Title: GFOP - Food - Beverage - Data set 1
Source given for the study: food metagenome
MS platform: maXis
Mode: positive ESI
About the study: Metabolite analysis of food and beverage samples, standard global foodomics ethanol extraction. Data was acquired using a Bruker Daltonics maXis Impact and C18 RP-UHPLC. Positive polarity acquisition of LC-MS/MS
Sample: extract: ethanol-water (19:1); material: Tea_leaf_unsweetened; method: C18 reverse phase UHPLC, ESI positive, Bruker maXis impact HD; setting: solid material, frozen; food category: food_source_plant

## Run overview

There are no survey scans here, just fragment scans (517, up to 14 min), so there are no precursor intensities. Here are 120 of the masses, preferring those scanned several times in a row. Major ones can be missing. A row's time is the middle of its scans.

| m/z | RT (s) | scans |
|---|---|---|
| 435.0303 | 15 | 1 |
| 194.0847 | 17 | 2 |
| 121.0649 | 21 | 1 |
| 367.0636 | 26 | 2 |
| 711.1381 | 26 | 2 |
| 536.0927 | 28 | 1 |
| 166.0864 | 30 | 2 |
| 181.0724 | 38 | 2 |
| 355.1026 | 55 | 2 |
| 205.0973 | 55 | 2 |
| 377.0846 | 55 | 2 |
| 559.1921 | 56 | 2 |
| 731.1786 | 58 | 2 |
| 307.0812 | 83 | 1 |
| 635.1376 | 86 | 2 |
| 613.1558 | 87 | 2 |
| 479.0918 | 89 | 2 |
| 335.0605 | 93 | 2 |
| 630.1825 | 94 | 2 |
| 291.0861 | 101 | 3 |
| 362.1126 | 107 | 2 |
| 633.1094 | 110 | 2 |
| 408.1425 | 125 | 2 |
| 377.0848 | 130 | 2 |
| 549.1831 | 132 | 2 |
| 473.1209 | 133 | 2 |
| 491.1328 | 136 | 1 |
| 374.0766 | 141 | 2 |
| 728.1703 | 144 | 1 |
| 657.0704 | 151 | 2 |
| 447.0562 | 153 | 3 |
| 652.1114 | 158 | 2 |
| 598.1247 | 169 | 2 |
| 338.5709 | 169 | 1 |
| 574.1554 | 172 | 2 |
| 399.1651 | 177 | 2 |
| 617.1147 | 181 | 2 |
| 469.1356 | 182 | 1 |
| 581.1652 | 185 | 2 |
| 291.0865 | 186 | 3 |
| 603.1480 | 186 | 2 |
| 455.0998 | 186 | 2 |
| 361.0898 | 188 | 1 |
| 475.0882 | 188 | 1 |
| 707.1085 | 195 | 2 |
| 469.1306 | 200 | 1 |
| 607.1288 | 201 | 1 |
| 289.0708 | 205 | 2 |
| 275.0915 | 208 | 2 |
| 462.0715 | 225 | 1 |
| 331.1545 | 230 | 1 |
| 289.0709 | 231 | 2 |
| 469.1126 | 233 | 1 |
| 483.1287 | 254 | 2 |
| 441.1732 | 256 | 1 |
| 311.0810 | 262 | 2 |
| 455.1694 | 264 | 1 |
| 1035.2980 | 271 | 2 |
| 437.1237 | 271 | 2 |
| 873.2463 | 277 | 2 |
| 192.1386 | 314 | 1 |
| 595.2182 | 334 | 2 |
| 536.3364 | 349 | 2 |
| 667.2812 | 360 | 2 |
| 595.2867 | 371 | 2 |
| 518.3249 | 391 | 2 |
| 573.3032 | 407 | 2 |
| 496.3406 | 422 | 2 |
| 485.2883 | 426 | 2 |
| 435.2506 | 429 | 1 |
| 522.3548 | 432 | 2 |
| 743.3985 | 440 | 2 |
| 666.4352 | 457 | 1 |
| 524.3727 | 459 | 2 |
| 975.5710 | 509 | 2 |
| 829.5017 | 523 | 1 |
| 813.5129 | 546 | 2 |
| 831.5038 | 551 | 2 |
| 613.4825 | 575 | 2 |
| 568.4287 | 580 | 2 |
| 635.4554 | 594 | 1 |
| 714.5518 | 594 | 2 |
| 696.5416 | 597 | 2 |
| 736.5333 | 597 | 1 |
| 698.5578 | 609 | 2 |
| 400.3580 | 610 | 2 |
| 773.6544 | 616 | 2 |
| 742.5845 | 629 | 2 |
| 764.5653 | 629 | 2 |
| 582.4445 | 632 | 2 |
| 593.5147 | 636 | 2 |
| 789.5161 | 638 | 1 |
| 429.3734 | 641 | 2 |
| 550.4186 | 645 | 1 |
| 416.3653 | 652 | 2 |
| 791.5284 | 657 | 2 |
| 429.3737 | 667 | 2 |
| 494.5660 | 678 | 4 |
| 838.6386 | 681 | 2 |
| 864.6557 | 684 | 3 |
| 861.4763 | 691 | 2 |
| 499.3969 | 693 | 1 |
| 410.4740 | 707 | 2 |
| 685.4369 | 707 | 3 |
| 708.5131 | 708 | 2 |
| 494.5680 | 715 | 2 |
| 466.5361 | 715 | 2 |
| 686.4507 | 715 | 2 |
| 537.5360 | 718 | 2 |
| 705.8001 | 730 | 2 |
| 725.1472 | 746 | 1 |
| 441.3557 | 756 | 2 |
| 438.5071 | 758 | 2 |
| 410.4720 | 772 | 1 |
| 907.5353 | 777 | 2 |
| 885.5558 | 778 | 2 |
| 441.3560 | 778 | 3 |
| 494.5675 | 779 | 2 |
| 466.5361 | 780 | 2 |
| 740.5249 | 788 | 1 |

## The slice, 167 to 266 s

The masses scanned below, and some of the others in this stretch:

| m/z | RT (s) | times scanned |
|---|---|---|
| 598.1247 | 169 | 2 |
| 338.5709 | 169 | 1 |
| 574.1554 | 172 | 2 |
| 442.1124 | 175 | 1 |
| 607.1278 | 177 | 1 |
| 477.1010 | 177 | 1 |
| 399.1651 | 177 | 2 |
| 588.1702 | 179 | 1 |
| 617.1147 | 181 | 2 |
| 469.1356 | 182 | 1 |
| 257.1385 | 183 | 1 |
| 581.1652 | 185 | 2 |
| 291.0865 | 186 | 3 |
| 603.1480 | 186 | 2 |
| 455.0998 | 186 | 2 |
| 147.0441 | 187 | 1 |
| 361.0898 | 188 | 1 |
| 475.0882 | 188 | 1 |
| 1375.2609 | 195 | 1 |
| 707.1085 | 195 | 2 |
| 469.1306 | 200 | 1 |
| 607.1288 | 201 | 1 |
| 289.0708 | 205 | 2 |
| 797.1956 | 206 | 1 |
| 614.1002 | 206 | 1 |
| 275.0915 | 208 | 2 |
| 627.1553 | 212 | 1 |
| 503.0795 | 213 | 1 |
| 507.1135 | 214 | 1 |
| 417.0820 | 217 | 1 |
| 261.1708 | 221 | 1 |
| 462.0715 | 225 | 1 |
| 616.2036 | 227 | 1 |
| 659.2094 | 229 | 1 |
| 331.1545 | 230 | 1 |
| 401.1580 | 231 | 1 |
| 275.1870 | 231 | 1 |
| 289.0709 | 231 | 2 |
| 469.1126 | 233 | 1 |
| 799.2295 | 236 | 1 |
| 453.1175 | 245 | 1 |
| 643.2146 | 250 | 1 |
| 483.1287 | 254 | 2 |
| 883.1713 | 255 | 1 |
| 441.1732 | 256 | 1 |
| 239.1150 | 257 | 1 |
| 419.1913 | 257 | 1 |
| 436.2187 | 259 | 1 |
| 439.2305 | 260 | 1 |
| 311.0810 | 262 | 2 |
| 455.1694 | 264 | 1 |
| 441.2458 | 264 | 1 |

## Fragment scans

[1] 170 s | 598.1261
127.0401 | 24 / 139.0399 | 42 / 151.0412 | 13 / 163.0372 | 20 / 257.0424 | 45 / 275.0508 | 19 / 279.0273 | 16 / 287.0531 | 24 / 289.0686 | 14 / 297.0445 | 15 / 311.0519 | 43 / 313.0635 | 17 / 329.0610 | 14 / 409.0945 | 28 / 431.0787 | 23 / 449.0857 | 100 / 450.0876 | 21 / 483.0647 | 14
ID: Formula candidates: C29H25N3NaO8S+, score 0.10. By mass alone: 139.0399 C7H7O3+.

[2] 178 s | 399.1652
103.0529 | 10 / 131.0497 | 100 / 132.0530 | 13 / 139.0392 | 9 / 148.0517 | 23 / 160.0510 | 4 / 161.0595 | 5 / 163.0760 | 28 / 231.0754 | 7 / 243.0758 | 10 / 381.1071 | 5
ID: C19H27O9+; most likely C19H26O9 as [M+H]+. No structure assigned. Confidence 0.92.
Peak formulas, by exact mass: 163.0760: C10H11O2+; 161.0595: C10H9O2+; 148.0517: C9H8O2+•; 139.0392: C7H7O3+; 131.0497: C9H7O+

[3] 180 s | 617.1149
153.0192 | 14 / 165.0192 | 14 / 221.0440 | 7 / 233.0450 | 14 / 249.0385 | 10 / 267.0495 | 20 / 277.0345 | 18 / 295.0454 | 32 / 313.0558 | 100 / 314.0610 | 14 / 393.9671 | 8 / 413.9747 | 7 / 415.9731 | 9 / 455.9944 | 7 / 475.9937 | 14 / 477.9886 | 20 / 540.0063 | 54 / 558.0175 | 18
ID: C28H25O16+; most likely C28H24O16 as [M+H]+. No structure assigned. Confidence 0.97. Likely class: Flavonoids.
Peak formulas, by exact mass: 313.0558: C13H13O9+; 295.0454: C13H11O8+; 277.0345: C13H9O7+; 267.0495: C12H11O7+; 233.0450: C12H9O5+; 221.0440: C11H9O5+; 165.0192: C8H5O4+; 153.0192: C7H5O4+

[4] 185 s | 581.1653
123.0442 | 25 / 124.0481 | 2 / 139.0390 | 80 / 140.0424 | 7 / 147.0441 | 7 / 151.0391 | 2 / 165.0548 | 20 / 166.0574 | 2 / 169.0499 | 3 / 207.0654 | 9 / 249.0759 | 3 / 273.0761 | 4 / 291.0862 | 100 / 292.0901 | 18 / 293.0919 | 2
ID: Ion formula C30H29O12+; adduct and structure open. Confidence 1.00. Likely class: Flavonoids.
Peak formulas, by exact mass: 291.0862: C15H15O6+; 207.0654: C11H11O4+; 165.0548: C9H9O3+; 147.0441: C9H7O2+; 139.0390: C7H7O3+; 123.0442: C7H7O2+

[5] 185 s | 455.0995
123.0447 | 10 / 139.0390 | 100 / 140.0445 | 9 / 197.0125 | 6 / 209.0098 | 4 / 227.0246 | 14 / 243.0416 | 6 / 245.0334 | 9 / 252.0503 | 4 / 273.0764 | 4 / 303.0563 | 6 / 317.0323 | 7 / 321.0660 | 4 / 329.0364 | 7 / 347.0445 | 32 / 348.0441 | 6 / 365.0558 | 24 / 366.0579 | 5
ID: By mass alone: 139.0390 C7H7O3+, 123.0447 C7H7O2+.

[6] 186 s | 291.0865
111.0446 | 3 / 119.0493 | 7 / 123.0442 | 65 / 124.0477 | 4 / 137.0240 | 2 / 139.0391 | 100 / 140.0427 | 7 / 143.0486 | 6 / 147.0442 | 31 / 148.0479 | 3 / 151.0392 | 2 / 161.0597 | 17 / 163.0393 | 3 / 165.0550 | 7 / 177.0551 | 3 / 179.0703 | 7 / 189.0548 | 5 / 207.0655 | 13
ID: C15H14O6, seen as [M+H]+. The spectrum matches epicatechin, Oc1cc(O)c2c(c1)OC(c1ccc(O)c(O)c1)C(O)C2 (MSI level 2). Ambiguous: 3`,4,4`,5,7-Pentahydroxyflavan (Oc1cc(O)c2c(c1)OC(c1ccc(O)c(O)c1)CC2O) fits too. Belongs to Flavonoids.
Peak formulas, by exact mass: 207.0655: C11H11O4+ (C4H4O2 lost); 189.0548: C11H9O3+; 179.0703: C10H11O3+; 177.0551: C10H9O3+; 165.0550: C9H9O3+; 163.0393: C9H7O3+; 161.0597: C10H9O2+; 151.0392: C8H7O3+; 147.0442: C9H7O2+; 143.0486: C10H7O+; 139.0391: C7H7O3+; 137.0240: C7H5O3+; 123.0442: C7H7O2+; 119.0493: C8H7O+; 111.0446: C6H7O2+

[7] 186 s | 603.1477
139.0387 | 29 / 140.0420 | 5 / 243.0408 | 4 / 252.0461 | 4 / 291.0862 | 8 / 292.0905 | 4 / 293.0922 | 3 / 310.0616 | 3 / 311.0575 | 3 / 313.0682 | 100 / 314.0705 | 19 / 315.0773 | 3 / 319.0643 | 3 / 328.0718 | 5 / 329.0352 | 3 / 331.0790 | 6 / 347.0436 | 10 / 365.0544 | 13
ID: Elutes with scan 6, and the two masses fit one molecule, C15H14O6, as [M+H]+ there and [2M+Na]+ here. That would make the ion C30H28NaO12+.
Peak formulas, by exact mass: 331.0790: C15H16NaO7+; 313.0682: C15H14NaO6+; 291.0862: C15H15O6+; 139.0387: C7H7O3+

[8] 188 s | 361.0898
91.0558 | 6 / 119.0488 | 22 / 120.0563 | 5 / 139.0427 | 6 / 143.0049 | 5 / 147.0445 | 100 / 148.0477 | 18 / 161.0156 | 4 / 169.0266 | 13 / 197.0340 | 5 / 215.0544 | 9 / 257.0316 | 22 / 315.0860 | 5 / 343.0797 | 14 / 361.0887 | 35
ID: Likely O=C(C=Cc1ccc(O)cc1)OC1CC(O)(C(=O)O)CC(O)C1O or a close isomer (C16H18O8, [M+Na]+). Confidence 0.72.
Peak formulas, by exact mass: 361.0887: precursor; 343.0797: C16H16NaO7+ (H2O lost); 169.0266: C9H6NaO2+; 147.0445: C9H7O2+; 119.0488: C8H7O+
Structure candidates for C16H18O8 [M+Na]+, most likely first: 0.43 O=C(C=Cc1ccc(O)cc1)OC1CC(O)(C(=O)O)CC(O)C1O; 0.04 4-P-Coumaroylquinic acid, O=C(C=Cc1ccc(O)cc1)OC1C(O)CC(O)(C(=O)O)CC1O; 0.53 something else

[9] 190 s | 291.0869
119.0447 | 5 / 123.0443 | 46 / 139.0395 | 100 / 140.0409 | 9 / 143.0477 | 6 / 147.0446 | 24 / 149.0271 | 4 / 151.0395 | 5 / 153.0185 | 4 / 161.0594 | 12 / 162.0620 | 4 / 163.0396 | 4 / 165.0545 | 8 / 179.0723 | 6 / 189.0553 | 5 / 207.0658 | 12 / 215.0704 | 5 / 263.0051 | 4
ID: [M+H]+ of epicatechin (C15H14O6); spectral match. Oc1cc(O)c2c(c1)OC(c1ccc(O)c(O)c1)C(O)C2 Ambiguous: 3`,4,4`,5,7-Pentahydroxyflavan (Oc1cc(O)c2c(c1)OC(c1ccc(O)c(O)c1)CC2O) fits too. Compound class: Phenylpropanoids and polyketides / Flavonoids.
Peak formulas, by exact mass: 207.0658: C11H11O4+ (C4H4O2 lost); 189.0553: C11H9O3+; 165.0545: C9H9O3+; 163.0396: C9H7O3+; 161.0594: C10H9O2+; 151.0395: C8H7O3+; 147.0446: C9H7O2+; 139.0395: C7H7O3+; 123.0443: C7H7O2+

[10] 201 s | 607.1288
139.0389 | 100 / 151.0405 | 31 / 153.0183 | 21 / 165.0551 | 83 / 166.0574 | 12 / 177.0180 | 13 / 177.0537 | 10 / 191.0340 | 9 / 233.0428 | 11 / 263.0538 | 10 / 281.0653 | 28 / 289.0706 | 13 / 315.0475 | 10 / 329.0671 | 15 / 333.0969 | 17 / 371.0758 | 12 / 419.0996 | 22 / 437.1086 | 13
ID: Not annotated.

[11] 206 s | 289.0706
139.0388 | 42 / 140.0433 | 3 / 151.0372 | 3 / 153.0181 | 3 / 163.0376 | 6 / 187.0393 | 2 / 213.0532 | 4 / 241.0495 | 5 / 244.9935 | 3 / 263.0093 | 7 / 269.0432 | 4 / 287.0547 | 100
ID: C15H13O6+; most likely C15H12O6 as [M+H]+. No structure assigned.

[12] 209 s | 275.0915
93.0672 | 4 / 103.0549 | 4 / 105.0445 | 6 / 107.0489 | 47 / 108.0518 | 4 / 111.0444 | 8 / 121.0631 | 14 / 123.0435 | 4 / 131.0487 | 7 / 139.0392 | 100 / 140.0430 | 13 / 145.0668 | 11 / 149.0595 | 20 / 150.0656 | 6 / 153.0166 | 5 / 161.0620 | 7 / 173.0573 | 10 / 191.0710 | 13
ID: Afzelechin, C15H14O5, [M+H]+, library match (level 2). SMILES Oc1ccc(C2Oc3cc(O)cc(O)c3CC2O)cc1 No standard was run, so an isomer is possible. Compound class: Phenylpropanoids and polyketides > Flavonoids.
Peak formulas, by exact mass: 191.0710: C11H11O3+ (C4H4O2 lost); 149.0595: C9H9O2+; 139.0392: C7H7O3+; 123.0435: C7H7O2+; 111.0444: C6H7O2+; 107.0489: C7H7O+ hydroxybenzyl; 103.0549: C8H7+

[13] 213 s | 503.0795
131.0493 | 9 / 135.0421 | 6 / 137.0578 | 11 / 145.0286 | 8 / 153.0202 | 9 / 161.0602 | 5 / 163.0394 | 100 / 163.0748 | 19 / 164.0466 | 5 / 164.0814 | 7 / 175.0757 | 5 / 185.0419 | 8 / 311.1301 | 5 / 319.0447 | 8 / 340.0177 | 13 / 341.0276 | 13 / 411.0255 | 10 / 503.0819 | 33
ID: Tentatively Myricetin-3-O-galactoside, O=c1c(OC2OC(CO)C(O)C(O)C2O)c(-c2cc(O)c(O)c(O)c2)oc2cc(O)cc(O)c12 or a related isomer (C21H20O13, [M+Na]+). Confidence 0.60.
Peak formulas, by exact mass: 503.0819: precursor; 341.0276: C15H10NaO8+; 319.0447: C15H11O8+; 185.0419: C6H10NaO5+; 175.0757: C11H11O2+; 163.0748: C10H11O2+; 163.0394: C9H7O3+; 161.0602: C10H9O2+; 145.0286: C9H5O2+; 137.0578: C6H10NaO2+; 135.0421: C6H8NaO2+; 131.0493: C9H7O+
Structure candidates for C21H20O13 [M+Na]+, most likely first: 0.16 Myricetin-3-O-galactoside, O=c1c(OC2OC(CO)C(O)C(O)C2O)c(-c2cc(O)c(O)c(O)c2)oc2cc(O)cc(O)c12; 0.84 something else

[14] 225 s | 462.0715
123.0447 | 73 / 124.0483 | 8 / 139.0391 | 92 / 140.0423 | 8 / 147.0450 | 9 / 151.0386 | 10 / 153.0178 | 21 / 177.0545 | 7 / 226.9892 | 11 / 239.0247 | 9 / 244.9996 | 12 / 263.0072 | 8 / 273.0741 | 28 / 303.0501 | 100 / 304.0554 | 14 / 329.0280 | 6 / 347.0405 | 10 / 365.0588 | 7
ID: By mass alone: 139.0391 C7H7O3+, 123.0447 C7H7O2+.

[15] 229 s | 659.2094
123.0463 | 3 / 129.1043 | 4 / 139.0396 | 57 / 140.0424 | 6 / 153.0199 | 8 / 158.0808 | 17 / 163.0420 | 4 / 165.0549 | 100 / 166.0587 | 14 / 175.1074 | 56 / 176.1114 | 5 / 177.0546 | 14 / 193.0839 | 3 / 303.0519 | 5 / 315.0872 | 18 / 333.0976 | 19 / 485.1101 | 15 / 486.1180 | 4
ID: Best ion formula, uncertain: C31H35N2O14+. Confidence 0.74.
Peak formulas, by exact mass: 485.1101: C24H21O11+; 333.0976: C17H17O7+; 315.0872: C17H15O6+; 177.0546: C10H9O3+; 175.1074: C7H15N2O3+; 165.0549: C9H9O3+; 158.0808: C7H12NO3+; 139.0396: C7H7O3+

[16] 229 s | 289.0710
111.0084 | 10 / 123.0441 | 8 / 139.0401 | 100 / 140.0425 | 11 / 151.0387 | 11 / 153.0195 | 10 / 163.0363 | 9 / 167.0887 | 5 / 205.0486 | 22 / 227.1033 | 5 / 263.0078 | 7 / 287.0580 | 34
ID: C15H13O6+; most likely C15H12O6 as [M+H]+. No structure assigned. A better scan would help confirm this. Confidence 0.89.
Peak formulas, by exact mass: 153.0195: C7H5O4+; 151.0387: C8H7O3+; 139.0401: C7H7O3+; 123.0441: C7H7O2+; 111.0084: C5H3O3+
Structure candidates, most likely first: 0.06 4-(5,7-dihydroxy-2H-chromen-3-yl)benzene-1,2,3-triol, Oc1cc(O)c2c(c1)OCC(c1ccc(O)c(O)c1O)=C2 as [M+H]+; 0.04 Oc1ccc2c(c1)OC1c3c(O)cc(O)cc3OC2C1O as [M+H]+; 0.03 Epigallocatechin, Oc1cc(O)c2c(c1)OC(c1cc(O)c(O)c(O)c1)C(O)C2 as [M+H-H2O]+; 0.03 2-(3,4-dihydroxyphenyl)-4H-chromene-4,5,7-triol, Oc1cc(O)c2c(c1)OC(c1ccc(O)c(O)c1)=CC2O as [M+H]+; 0.84 something else

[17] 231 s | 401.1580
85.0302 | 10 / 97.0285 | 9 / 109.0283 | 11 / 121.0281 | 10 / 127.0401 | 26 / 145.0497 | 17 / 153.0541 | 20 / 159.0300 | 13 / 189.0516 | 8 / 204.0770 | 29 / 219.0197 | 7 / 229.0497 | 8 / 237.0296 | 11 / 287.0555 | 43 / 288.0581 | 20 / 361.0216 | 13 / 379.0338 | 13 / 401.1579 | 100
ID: Best ion formula, uncertain: C20H26NaO7+. Confidence 0.54.
Peak formulas, by exact mass: 401.1579: precursor; 229.0497: C13H9O4+; 204.0770: C10H13NaO3+•; 189.0516: C9H10NaO3+; 159.0300: C6H7O5+; 153.0541: C8H9O3+; 145.0497: C6H9O4+; 127.0401: C6H7O3+; 121.0281: C7H5O2+; 109.0283: C6H5O2+; 97.0285: C5H5O2+

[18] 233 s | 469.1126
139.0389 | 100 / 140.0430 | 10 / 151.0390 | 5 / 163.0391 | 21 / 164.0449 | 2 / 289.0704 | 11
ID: [M+H]+ of C24H20O10; best candidate, uncertain: Epigallocatechin 3-O-caffeate, O=C(C=Cc1ccc(O)c(O)c1)OC1Cc2c(O)cc(O)cc2OC1c1cc(O)c(O)c(O)c1. Confidence 0.52. Likely class: Flavonoids.
Peak formulas, by exact mass: 289.0704: C15H13O6+; 163.0391: C9H7O3+; 151.0390: C8H7O3+; 139.0389: C7H7O3+
Structure candidates for C24H20O10 [M+H]+, most likely first: 0.52 Epigallocatechin 3-O-caffeate, O=C(C=Cc1ccc(O)c(O)c1)OC1Cc2c(O)cc(O)cc2OC1c1cc(O)c(O)c(O)c1; 0.48 something else

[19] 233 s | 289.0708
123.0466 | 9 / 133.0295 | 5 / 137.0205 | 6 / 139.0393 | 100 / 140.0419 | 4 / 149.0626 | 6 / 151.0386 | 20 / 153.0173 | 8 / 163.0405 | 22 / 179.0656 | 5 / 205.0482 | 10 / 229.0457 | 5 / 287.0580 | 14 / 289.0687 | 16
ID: C15H13O6+; most likely C15H12O6 as [M+H]+. No structure assigned. A better scan would help confirm this. Confidence 0.89.
Peak formulas, by exact mass: 289.0687: precursor; 151.0386: C8H7O3+; 139.0393: C7H7O3+; 133.0295: C8H5O2+
Structure candidates, most likely first: 0.06 4-(5,7-dihydroxy-2H-chromen-3-yl)benzene-1,2,3-triol, Oc1cc(O)c2c(c1)OCC(c1ccc(O)c(O)c1O)=C2 as [M+H]+; 0.04 Oc1ccc2c(c1)OC1c3c(O)cc(O)cc3OC2C1O as [M+H]+; 0.03 Epigallocatechin, Oc1cc(O)c2c(c1)OC(c1cc(O)c(O)c(O)c1)C(O)C2 as [M+H-H2O]+; 0.03 2-(3,4-dihydroxyphenyl)-4H-chromene-4,5,7-triol, Oc1cc(O)c2c(c1)OC(c1ccc(O)c(O)c1)=CC2O as [M+H]+; 0.84 something else

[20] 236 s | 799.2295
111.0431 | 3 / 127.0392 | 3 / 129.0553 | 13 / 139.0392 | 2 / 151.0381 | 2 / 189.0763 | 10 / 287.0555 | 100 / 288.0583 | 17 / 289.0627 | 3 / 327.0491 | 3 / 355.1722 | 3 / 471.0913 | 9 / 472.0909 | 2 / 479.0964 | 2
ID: Tentatively CC(=O)OC1C(C)OC(OCC2OC(Oc3c(-c4ccc(O)cc4)oc4cc(O)cc(O)c4c3=O)C(O)C(O)C2O)C(O)C1OC1OC(CO)C(O)C(O)C1O or a related isomer (C35H42O21, [M+H]+). Confidence 0.51. Likely class: Flavonoids.
Peak formulas, by exact mass: 471.0913: C23H19O11+; 287.0555: C15H11O6+; 189.0763: C8H13O5+; 129.0553: C6H9O3+

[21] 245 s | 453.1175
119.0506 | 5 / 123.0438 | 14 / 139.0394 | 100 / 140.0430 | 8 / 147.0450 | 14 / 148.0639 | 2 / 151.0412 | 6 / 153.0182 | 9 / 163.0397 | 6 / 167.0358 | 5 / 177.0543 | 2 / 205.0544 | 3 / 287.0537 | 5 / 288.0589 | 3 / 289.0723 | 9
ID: Tentatively Epigallocatechin 3-O-p-coumarate, O=C(C=Cc1ccc(O)cc1)OC1Cc2c(O)cc(O)cc2OC1c1cc(O)c(O)c(O)c1 or a related isomer (C24H20O9, [M+H]+). Confidence 0.52. Likely class: Flavonoids.
Peak formulas, by exact mass: 289.0723: C15H13O6+; 163.0397: C9H7O3+; 153.0182: C7H5O4+; 147.0450: C9H7O2+; 139.0394: C7H7O3+; 123.0438: C7H7O2+
Structure candidates for C24H20O9 [M+H]+, most likely first: 0.38 Epigallocatechin 3-O-p-coumarate, O=C(C=Cc1ccc(O)cc1)OC1Cc2c(O)cc(O)cc2OC1c1cc(O)c(O)c(O)c1; 0.62 something else

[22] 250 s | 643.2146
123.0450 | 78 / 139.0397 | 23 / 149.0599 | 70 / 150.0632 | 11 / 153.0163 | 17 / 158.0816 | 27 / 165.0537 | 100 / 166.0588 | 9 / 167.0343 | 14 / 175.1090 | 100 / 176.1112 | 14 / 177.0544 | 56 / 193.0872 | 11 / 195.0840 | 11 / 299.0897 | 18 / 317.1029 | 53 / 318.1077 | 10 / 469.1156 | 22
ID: By mass alone: 158.0816 C7H12NO3+, 139.0397 C7H7O3+, 123.0450 C7H7O2+.

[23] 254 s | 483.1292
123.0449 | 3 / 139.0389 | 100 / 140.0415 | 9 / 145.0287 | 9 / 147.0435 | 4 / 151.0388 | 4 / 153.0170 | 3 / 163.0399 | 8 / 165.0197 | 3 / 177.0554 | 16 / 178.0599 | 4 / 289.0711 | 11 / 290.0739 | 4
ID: Tentatively Epigallocatechin-3-O-ferulate, COc1cc(C=CC(=O)OC2Cc3c(O)cc(O)cc3OC2c2cc(O)c(O)c(O)c2)ccc1O or a related isomer (C25H22O10, [M+H]+). Confidence 0.52. Likely class: Flavonoids.
Peak formulas, by exact mass: 289.0711: C15H13O6+; 177.0554: C10H9O3+; 163.0399: C9H7O3+; 151.0388: C8H7O3+; 147.0435: C9H7O2+; 145.0287: C9H5O2+; 139.0389: C7H7O3+
Structure candidates for C25H22O10 [M+H]+, most likely first: 0.36 Epigallocatechin-3-O-ferulate, COc1cc(C=CC(=O)OC2Cc3c(O)cc(O)cc3OC2c2cc(O)c(O)c(O)c2)ccc1O; 0.64 something else

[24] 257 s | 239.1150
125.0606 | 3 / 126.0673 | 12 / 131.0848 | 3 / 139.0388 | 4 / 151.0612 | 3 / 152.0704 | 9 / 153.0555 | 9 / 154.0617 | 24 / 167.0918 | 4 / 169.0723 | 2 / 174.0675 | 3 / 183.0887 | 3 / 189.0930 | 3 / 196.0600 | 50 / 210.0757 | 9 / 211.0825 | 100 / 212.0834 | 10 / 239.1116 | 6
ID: [M+H]+ of C10H14N4O3; best candidate, uncertain: 8-Ethoxycaffeine, CCOc1nc2c(c(=O)n(C)c(=O)n2C)n1C. Confidence 0.69. Likely class: Imidazopyrimidines.
Peak formulas, by exact mass: 239.1116: precursor; 211.0825: C8H11N4O3+ (C2H4 lost); 196.0600: C7H8N4O3+•; 154.0617: C6H8N3O2+ (C4H7NO lost); 153.0555: C8H9O3+ (C2H6N4 lost); 152.0704: C8H10NO2+ (C2H5N3O lost); 126.0673: C5H8N3O+
Structure candidates for C10H14N4O3 [M+H]+, most likely first: 0.69 8-Ethoxycaffeine, CCOc1nc2c(c(=O)n(C)c(=O)n2C)n1C; 0.31 something else

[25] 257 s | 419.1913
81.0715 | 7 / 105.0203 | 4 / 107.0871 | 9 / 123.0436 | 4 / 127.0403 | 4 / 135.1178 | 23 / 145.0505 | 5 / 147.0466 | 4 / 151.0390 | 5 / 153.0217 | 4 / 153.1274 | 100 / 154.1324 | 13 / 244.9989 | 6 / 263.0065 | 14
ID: C19H31O10+; most likely C19H30O10 as [M+H]+. No structure assigned. This ion alone may not settle the call. Confidence 0.86.
Peak formulas, by exact mass: 153.1274: C10H17O+; 151.0390: C8H7O3+; 145.0505: C6H9O4+; 135.1178: C10H15+; 123.0436: C7H7O2+

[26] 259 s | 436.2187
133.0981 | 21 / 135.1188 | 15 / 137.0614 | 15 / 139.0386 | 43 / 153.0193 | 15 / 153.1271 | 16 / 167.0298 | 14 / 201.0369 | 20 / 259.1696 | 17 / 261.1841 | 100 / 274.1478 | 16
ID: Appears at about the same time as scan 25, and together they fit one molecule, C19H30O10, as [M+H]+ there and [M+NH4]+ here. That would make the ion C19H34NO10+.

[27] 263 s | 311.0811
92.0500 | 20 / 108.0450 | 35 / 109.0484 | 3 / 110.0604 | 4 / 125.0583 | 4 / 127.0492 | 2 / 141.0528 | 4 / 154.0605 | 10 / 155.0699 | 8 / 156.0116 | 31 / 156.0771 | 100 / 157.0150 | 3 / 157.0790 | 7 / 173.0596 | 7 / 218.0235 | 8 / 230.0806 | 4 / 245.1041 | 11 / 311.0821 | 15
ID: [M+H]+ of C12H14N4O4S, probably Sulfadimethoxine, COc1cc(NS(=O)(=O)c2ccc(N)cc2)nc(OC)n1. Confidence 0.79. Likely class: Benzene and substituted derivatives.
Peak formulas, by exact mass: 311.0821: precursor; 245.1041: C12H13N4O2+ (H2O2S lost); 218.0235: C6H8N3O4S+ (C6H7N lost); 156.0771: C6H10N3O2+; 156.0116: C6H6NO2S+; 155.0699: C8H11O3+; 154.0605: C6H8N3O2+; 110.0604: C6H8NO+; 108.0450: C6H6NO+; 92.0500: C6H6N+
Structure candidates for C12H14N4O4S [M+H]+, most likely first: 0.79 Sulfadimethoxine, COc1cc(NS(=O)(=O)c2ccc(N)cc2)nc(OC)n1; 0.09 sulphamoprine, COc1cc(OC)nc(NS(=O)(=O)c2ccc(N)cc2)n1; 0.05 Sulfadoxine, COc1ncnc(NS(=O)(=O)c2ccc(N)cc2)c1OC; 0.07 something else

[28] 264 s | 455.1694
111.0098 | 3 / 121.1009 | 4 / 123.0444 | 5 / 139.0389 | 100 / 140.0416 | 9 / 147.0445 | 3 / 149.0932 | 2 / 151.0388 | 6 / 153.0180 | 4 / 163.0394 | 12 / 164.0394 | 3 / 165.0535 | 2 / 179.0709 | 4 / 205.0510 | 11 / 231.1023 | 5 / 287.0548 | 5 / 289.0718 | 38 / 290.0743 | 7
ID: Best ion formula, uncertain: C25H27O8+. Confidence 0.76.
Peak formulas, by exact mass: 289.0718: C15H13O6+; 287.0548: C15H11O6+; 231.1023: C14H15O3+; 179.0709: C10H11O3+; 163.0394: C9H7O3+; 151.0388: C8H7O3+; 139.0389: C7H7O3+; 123.0444: C7H7O2+; 121.1009: C9H13+

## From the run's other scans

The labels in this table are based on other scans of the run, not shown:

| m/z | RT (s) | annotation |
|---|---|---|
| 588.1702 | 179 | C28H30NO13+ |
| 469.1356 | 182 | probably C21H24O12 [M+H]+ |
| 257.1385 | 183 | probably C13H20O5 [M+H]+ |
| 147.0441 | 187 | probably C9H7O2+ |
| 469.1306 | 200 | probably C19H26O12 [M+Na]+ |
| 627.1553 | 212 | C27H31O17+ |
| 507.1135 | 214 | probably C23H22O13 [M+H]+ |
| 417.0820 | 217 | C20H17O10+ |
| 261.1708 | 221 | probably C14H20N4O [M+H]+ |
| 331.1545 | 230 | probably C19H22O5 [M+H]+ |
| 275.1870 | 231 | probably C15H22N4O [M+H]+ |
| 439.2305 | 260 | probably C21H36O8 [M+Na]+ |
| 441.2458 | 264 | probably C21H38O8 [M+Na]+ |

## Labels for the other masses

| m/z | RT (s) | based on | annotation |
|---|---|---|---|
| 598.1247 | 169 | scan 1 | unlabelled |
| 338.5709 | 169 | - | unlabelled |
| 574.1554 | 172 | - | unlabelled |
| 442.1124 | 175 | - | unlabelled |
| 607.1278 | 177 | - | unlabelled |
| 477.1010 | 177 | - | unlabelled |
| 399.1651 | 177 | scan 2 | probably C19H26O9 [M+H]+ |
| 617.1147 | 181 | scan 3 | probably C28H24O16 [M+H]+ |
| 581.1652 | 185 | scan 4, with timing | probably [2M+H]+ of the molecule that gives 291.0865 (putatively epicatechin or an isomer) |
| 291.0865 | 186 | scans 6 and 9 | putatively epicatechin or an isomer, C15H14O6 [M+H]+ |
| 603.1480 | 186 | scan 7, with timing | probably [2M+Na]+ of the molecule that gives 291.0865 (putatively epicatechin or an isomer) |
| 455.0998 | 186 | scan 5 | unlabelled |
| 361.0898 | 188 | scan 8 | likely O=C(C=Cc1ccc(O)cc1)OC1CC(O)(C(=O)O)CC(O)C1O or an isomer, C16H18O8 [M+Na]+ |
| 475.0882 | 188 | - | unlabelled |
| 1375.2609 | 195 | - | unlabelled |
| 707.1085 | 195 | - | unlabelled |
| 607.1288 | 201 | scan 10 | unlabelled |
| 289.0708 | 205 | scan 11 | probably C15H12O6 [M+H]+ |
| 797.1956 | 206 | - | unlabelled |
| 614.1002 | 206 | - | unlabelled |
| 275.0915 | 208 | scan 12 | putatively Afzelechin, C15H14O5 [M+H]+ |
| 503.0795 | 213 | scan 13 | tentatively Myricetin-3-O-galactoside or an isomer, C21H20O13 [M+Na]+ |
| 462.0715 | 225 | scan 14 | unlabelled |
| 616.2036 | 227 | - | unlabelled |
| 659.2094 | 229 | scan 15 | tentatively C31H35N2O14+ |
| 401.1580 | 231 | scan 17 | tentatively C20H26NaO7+ |
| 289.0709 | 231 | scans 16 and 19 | probably C15H12O6 [M+H]+ |
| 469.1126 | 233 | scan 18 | tentatively Epigallocatechin 3-O-caffeate, C24H20O10 [M+H]+ |
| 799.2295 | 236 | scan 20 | tentatively CC(=O)OC1C(C)OC(OCC2OC(Oc3c(-c4ccc(O)cc4)oc4cc(O)cc(O)c4c3=O)C(O)C(O)C2O)C(O)C1OC1OC(CO)C(O)C(O)C1O or an isomer, C35H42O21 [M+H]+ |
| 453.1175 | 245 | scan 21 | tentatively Epigallocatechin 3-O-p-coumarate or an isomer, C24H20O9 [M+H]+ |
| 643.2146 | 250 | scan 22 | unlabelled |
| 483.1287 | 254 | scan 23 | tentatively Epigallocatechin-3-O-ferulate or an isomer, C25H22O10 [M+H]+ |
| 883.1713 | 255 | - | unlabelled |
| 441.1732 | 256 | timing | probably [M+Na]+ of the molecule that gives 419.1913 (C19H30O10) |
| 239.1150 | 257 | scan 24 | tentatively 8-Ethoxycaffeine, C10H14N4O3 [M+H]+ |
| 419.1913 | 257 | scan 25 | probably C19H30O10 [M+H]+ |
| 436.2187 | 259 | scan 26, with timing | probably [M+NH4]+ of the molecule that gives 419.1913 (C19H30O10) |
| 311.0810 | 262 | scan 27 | likely Sulfadimethoxine, C12H14N4O4S [M+H]+, often an added standard |
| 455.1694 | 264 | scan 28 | tentatively C25H27O8+ |

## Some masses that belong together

- At 186 s, 3 masses probably come from one molecule, putatively epicatechin or an isomer (C15H14O6): 291.0865 [M+H]+, 581.1652 [2M+H]+ and 603.1480 [2M+Na]+.
- At 257 s, 3 masses probably come from one molecule, C19H30O10: 419.1913 [M+H]+, 441.1732 [M+Na]+ and 436.2187 [M+NH4]+.